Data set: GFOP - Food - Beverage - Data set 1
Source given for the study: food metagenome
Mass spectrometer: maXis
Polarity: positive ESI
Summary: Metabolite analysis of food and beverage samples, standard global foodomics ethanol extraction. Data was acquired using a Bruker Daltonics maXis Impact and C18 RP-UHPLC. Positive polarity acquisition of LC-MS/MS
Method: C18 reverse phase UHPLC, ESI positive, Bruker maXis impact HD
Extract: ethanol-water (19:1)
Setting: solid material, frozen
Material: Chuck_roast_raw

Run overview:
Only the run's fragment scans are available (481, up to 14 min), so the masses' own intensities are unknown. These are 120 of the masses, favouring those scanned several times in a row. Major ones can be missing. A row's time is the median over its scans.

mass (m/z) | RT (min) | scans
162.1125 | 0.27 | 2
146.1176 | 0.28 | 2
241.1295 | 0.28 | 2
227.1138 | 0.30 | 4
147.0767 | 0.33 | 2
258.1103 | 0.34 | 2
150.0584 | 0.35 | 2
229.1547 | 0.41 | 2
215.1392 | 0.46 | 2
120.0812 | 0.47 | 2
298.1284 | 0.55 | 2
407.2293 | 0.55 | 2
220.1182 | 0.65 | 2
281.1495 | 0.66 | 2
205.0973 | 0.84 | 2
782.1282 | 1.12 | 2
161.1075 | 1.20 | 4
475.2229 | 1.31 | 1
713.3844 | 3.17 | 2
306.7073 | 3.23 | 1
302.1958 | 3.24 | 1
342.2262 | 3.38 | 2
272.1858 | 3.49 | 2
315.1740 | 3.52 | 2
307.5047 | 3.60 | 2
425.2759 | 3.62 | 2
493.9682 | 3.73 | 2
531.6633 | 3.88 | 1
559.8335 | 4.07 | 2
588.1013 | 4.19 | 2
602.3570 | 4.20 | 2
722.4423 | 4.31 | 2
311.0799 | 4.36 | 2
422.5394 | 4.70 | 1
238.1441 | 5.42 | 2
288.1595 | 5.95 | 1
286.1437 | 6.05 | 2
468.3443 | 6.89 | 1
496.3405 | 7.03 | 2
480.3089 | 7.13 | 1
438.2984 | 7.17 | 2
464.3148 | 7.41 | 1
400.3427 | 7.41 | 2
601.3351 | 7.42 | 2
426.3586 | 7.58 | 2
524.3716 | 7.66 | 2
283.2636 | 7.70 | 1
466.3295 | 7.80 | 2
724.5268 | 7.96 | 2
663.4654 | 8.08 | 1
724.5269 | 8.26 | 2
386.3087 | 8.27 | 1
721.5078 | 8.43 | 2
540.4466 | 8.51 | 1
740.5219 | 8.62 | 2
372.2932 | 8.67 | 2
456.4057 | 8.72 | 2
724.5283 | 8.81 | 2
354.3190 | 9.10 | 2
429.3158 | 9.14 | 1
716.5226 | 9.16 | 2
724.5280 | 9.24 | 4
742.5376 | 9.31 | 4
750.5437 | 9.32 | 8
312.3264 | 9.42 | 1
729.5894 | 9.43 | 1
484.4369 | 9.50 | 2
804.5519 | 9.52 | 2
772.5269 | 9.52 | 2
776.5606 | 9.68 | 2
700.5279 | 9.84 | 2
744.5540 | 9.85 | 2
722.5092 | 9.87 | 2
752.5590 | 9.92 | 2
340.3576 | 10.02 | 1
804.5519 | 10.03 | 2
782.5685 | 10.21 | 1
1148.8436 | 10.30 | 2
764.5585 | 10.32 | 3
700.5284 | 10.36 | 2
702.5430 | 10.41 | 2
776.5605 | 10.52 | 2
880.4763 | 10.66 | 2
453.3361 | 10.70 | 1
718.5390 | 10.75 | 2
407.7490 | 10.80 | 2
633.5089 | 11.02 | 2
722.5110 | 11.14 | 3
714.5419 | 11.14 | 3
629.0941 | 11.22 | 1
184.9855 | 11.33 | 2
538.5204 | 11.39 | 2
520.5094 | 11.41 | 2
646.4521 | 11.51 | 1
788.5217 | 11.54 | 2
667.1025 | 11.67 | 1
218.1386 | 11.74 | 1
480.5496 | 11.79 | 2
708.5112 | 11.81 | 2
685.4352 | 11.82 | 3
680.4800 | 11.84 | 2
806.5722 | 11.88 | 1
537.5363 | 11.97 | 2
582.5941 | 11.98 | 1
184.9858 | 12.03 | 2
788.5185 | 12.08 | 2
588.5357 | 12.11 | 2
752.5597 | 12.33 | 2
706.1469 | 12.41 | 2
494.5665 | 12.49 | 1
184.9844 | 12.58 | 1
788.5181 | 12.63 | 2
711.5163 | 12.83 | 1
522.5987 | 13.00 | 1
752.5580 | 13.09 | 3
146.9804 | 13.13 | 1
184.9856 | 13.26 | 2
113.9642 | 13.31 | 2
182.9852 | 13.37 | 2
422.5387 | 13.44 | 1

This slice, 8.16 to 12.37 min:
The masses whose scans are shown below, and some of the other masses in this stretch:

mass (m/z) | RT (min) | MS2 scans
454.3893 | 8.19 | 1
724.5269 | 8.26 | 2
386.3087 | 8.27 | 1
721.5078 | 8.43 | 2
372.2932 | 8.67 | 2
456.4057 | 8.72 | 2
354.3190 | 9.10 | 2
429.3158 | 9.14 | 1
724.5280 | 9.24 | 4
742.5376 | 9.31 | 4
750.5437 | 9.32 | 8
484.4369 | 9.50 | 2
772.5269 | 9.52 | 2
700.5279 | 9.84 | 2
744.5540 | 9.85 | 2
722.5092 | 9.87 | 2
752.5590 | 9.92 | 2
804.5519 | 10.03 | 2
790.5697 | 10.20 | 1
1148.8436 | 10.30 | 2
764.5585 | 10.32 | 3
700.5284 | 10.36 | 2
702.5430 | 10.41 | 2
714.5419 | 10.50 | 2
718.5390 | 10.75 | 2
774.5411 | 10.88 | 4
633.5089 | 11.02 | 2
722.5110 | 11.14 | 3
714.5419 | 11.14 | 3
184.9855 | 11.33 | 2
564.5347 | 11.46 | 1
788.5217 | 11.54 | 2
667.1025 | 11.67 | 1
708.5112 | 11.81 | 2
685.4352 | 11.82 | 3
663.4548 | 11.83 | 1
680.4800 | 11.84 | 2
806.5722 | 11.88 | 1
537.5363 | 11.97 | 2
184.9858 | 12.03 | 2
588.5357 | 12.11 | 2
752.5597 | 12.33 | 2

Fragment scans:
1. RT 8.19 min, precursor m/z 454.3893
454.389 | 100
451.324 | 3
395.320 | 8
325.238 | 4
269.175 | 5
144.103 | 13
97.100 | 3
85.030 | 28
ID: The ion is C27H52NO4+. This scan alone may not settle the call.

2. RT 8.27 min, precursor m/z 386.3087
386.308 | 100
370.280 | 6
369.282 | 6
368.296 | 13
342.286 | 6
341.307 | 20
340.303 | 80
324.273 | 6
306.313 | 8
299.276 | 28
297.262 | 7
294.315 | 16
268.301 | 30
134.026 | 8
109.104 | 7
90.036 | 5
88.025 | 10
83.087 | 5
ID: Best ion formula, uncertain: C22H44NO2S+.
Peaks: 134.026 C4H8NO2S+; 268.301 C18H38N+; 294.315 C20H40N+ (loss of C2H4O2S); 297.262 C19H37S+ (loss of C3H7NO2); 299.276 C19H39S+ (loss of C3H5NO2); 324.273 C20H38NS+ (loss of C2H6O2); 340.303 C21H42NS+ (loss of CH2O2); 369.282 C22H41O2S+ (loss of NH3); 386.308 precursor

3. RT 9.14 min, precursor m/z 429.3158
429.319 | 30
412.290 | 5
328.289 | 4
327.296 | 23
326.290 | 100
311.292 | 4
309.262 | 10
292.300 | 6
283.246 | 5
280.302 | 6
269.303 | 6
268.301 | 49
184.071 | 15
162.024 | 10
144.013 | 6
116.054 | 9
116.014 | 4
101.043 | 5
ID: Ion C23H45N2O3S+, likely [M+H]+ of C23H44N2O3S; structure open. Likely class: Carboxylic acids and derivatives.
Chance of each structure for C23H44N2O3S [M+H]+: CCCCCCCCCCCCCCCCCC1NC(C(=O)NCC(=O)O)CS1 (in silico) (10%); CCCCCCCCC=CCCCCCCCCNC(CS)C(=O)NCC(=O)O (in silico) (7%); other (83%)
Peaks: 116.054 C5H10NS+; 144.013 C5H6NO2S+; 268.301 C18H38N+; 283.246 C18H35S+; 292.300 C20H38N+; 309.262 C20H37S+; 326.290 C20H40NS+; 412.290 C23H42NO3S+ (loss of NH3); 429.319 precursor

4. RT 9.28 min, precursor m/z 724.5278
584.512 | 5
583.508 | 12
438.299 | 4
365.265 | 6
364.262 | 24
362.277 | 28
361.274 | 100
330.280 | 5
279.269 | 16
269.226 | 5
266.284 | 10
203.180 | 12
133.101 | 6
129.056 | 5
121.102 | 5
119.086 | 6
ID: A weak lead: PE O-36:5, C41H74NO7P, [M+H]+.
Peaks: 119.086 C9H11+; 121.102 C9H13+; 129.056 C6H9O3+; 133.101 C10H13+; 203.180 C15H23+; 266.284 C18H36N+; 269.226 C20H29+; 279.269 C19H35O+; 330.280 C22H36NO+; 361.274 C23H37O3+; 364.262 C18H39NO4P+; 438.299 C21H45NO6P+; 583.508 C39H67O3+

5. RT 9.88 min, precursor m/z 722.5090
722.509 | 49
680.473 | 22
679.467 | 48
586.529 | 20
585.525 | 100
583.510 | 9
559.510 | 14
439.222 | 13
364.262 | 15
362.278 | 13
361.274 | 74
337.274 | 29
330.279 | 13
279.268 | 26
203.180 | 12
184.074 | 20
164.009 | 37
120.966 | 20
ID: Best ion formula, uncertain: C39H74NNaO7P+. Likely class: Glycerophospholipids.
Peaks: 164.009 C2H8NNaO4P+; 203.180 C15H23+; 279.268 C19H35O+; 330.279 C22H36NO+; 361.274 C23H37O3+; 439.222 C21H37NaO6P+; 679.467 C37H69NaO7P+ (loss of C2H5N); 722.509 precursor

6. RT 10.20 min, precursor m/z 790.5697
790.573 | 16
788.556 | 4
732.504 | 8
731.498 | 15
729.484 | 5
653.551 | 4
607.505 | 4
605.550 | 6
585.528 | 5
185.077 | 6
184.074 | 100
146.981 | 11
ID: Best ion formula, uncertain: C44H82NNaO7P+. Likely class: Glycerophospholipids.
Peaks: 146.981 C2H5NaO4P+; 731.498 C41H73NaO7P+ (loss of C3H9N); 790.573 precursor

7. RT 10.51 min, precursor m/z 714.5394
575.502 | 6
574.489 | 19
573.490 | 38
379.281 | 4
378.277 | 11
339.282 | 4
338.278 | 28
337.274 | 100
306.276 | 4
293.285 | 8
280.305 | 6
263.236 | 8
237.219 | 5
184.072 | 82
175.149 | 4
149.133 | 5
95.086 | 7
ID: Low-mass fragments fit 149.133 C11H17+, 95.086 C7H11+.

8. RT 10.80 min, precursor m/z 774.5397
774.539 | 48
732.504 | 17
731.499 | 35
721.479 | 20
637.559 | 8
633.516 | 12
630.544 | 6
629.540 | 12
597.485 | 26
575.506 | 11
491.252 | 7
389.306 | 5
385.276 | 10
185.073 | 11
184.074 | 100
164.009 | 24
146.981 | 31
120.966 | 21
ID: Best ion formula, uncertain: C43H78NNaO7P+.
Peaks: 146.981 C2H5NaO4P+; 164.009 C2H8NNaO4P+; 385.276 C25H37O3+; 389.306 C25H41O3+; 491.252 C25H41NaO6P+; 575.506 C37H67O4+; 731.499 C41H73NaO7P+ (loss of C2H5N); 774.539 precursor

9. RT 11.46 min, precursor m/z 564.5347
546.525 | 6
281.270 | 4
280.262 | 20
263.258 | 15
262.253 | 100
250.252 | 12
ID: A weak lead: Cer 36:2;O2, C36H69NO3, [M+H]+. This scan alone may not settle the call.
Peaks: 250.252 C17H32N+; 262.253 C18H32N+; 546.525 C36H68NO2+ (loss of H2O)

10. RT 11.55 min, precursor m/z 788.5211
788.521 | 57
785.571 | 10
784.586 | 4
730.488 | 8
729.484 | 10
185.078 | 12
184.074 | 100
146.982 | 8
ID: Best ion formula, uncertain: C43H76NNaO8P+. Another ion of the same compound would help confirm this.
Peaks: 146.982 C2H5NaO4P+; 788.521 precursor

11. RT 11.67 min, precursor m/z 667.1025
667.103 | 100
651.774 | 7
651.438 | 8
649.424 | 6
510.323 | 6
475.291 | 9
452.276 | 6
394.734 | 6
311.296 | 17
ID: Likely inorganic or metal-containing ion. This scan alone may not settle the call.

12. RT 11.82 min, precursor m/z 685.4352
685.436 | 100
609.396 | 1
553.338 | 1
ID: The ion is C42H63NaO4P+. Another ion of the same compound would help confirm this.

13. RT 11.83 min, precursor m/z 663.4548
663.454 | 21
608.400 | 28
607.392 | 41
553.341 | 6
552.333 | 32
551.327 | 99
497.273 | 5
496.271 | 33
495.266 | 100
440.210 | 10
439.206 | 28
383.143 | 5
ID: Level 2: Tris(2,4-di-tert-butylphenyl)phosphate | C42H63O4P | [M+H]+ | CC(C)(C)c1cc(C(C)(C)C)ccc1OP(=O)(Oc1ccc(C(C)(C)C)cc1C(C)(C)C)Oc1ccc(C(C)(C)C)cc1C(C)(C)C. Belongs to Organic phosphoric acids and derivatives.
Peaks: 439.206 C26H32O4P+; 495.266 C30H40O4P+; 551.327 C34H48O4P+; 607.392 C38H56O4P+ (loss of C4H8); 608.400 C38H57O4P+•; 663.454 precursor

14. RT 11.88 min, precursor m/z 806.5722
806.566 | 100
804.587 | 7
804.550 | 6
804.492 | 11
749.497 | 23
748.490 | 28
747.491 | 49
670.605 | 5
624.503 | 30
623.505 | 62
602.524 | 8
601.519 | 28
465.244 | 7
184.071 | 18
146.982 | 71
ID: Best ion formula, uncertain: C44H82NNaO8P+. Likely class: Glycerophospholipids. This scan alone may not settle the call.
Peaks: 146.982 C2H5NaO4P+; 747.491 C41H73NaO8P+ (loss of C3H9N); 748.490 C40H72NNaO8P+ (loss of C4H10); 749.497 C40H73NNaO8P+•; 806.566 precursor

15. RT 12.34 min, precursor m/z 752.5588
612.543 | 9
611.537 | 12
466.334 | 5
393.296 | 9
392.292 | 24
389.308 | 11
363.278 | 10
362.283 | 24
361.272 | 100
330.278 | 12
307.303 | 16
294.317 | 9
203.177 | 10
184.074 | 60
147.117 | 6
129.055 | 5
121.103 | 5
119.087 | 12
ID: The ion is C43H79NO7P+.

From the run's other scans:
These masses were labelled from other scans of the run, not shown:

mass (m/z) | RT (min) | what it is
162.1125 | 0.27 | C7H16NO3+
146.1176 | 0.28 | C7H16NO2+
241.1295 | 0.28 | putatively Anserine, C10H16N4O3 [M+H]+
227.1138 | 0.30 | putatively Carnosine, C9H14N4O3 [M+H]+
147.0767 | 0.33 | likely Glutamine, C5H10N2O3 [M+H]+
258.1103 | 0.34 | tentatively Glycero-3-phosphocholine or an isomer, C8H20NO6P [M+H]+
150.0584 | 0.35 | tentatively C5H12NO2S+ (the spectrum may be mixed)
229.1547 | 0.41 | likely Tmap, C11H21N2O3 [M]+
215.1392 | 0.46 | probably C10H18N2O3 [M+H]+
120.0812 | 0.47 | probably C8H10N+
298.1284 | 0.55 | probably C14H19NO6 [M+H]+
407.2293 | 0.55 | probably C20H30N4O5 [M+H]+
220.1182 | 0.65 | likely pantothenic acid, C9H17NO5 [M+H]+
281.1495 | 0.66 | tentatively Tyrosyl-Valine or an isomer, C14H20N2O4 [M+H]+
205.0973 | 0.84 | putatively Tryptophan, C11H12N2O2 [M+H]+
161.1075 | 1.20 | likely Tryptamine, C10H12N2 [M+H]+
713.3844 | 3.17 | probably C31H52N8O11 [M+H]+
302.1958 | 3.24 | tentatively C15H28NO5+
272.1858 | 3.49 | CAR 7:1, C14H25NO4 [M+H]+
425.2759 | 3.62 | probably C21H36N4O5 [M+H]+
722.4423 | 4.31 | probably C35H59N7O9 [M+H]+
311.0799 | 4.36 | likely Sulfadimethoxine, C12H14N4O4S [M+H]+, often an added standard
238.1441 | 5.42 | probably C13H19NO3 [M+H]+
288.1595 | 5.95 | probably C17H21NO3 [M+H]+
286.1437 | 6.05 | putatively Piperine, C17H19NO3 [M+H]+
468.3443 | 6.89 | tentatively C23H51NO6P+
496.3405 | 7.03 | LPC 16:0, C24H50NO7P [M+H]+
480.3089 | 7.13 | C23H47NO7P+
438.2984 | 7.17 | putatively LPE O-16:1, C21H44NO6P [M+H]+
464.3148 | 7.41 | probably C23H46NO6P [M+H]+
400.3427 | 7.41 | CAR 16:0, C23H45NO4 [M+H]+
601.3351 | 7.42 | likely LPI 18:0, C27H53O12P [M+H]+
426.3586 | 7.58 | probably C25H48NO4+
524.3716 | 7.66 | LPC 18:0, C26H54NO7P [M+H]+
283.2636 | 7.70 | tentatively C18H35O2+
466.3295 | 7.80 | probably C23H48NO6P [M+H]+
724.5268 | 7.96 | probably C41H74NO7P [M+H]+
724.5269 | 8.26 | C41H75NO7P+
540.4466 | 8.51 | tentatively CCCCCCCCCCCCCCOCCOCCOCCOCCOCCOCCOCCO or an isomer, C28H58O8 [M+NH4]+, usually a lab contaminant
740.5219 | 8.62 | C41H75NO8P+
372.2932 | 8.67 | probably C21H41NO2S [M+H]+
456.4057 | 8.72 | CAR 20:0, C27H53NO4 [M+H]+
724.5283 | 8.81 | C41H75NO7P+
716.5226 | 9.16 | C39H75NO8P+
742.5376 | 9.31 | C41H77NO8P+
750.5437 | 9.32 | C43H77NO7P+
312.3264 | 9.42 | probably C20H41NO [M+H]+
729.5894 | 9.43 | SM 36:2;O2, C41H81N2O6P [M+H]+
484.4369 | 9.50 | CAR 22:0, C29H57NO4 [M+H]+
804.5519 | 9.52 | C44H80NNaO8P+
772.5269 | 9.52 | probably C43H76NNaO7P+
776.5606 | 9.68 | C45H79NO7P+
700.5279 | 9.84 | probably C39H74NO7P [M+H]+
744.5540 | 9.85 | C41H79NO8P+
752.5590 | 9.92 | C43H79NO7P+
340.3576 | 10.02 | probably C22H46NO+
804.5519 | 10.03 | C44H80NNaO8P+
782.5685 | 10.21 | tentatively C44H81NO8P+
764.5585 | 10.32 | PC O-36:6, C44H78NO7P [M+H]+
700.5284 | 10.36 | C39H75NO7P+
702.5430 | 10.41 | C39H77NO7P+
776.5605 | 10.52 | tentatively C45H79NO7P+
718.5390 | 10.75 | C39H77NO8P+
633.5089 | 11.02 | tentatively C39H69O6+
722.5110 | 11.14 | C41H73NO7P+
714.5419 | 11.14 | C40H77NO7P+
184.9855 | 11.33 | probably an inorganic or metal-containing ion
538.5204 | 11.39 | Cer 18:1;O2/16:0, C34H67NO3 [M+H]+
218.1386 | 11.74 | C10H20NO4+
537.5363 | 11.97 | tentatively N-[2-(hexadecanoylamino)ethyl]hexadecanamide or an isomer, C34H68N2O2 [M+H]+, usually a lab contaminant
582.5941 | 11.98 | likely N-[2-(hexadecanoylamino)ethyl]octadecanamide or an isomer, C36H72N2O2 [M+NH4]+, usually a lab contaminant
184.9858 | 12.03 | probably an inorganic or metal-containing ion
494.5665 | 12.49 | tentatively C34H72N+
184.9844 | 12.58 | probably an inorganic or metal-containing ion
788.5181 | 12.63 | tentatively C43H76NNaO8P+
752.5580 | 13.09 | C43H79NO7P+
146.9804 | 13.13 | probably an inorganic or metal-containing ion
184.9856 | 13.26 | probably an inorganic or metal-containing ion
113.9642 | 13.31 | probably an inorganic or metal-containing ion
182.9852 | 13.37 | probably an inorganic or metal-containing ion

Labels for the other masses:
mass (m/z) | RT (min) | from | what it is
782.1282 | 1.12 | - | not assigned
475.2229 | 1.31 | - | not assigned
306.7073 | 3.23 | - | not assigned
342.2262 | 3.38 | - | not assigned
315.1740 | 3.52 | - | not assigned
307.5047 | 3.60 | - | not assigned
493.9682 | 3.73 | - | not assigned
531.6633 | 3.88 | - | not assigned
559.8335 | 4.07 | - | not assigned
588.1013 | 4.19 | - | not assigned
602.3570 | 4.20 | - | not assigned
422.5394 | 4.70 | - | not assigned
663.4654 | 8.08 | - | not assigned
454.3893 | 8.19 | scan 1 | probably C27H52NO4+
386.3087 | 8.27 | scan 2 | tentatively C22H44NO2S+
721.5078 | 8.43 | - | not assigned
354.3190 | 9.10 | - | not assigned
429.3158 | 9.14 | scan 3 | probably C23H44N2O3S [M+H]+
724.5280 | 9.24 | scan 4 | tentatively PE O-36:5, C41H74NO7P [M+H]+
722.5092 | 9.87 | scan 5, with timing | probably [M+Na]+ of the molecule that gives 700.5279 (C39H74NO7P)
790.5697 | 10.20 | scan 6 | tentatively C44H82NNaO7P+
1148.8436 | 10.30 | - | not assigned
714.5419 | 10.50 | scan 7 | not assigned
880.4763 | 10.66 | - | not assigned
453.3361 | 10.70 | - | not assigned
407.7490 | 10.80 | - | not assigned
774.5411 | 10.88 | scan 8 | tentatively C43H78NNaO7P+
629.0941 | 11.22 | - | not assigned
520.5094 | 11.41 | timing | probably [M+H-H2O]+ of the molecule that gives 538.5204 (Cer 18:1;O2/16:0)
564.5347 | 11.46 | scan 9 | tentatively Cer 36:2;O2, C36H69NO3 [M+H]+
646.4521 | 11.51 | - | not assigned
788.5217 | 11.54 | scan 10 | tentatively C43H76NNaO8P+
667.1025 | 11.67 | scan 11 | probably an inorganic or metal-containing ion
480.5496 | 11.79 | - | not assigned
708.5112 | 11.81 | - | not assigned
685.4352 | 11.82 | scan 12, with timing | probably [M+Na]+ of the molecule that gives 663.4548 (putatively Tris(2,4-di-tert-butylphenyl)phosphate), usually a lab contaminant
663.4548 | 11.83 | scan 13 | putatively Tris(2,4-di-tert-butylphenyl)phosphate, C42H63O4P [M+H]+, usually a lab contaminant
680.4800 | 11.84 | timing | probably [M+NH4]+ of the molecule that gives 663.4548 (putatively Tris(2,4-di-tert-butylphenyl)phosphate), usually a lab contaminant
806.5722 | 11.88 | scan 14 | tentatively C44H82NNaO8P+
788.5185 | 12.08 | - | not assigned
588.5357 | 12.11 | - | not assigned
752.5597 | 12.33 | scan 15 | probably C43H79NO7P+
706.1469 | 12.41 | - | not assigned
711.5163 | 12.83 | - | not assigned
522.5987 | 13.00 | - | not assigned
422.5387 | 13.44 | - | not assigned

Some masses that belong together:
- At 9.84 min, 2 masses probably come from one molecule, C39H74NO7P: 700.5279 [M+H]+ and 722.5092 [M+Na]+.
- At 11.39 min, 2 masses probably come from one molecule, Cer 18:1;O2/16:0 (C34H67NO3): 538.5204 [M+H]+ and 520.5094 [M+H-H2O]+.
- At 11.83 min, 3 masses probably come from one molecule, putatively Tris(2,4-di-tert-butylphenyl)phosphate (C42H63O4P), usually a lab contaminant: 663.4548 [M+H]+, 685.4352 [M+Na]+ and 680.4800 [M+NH4]+.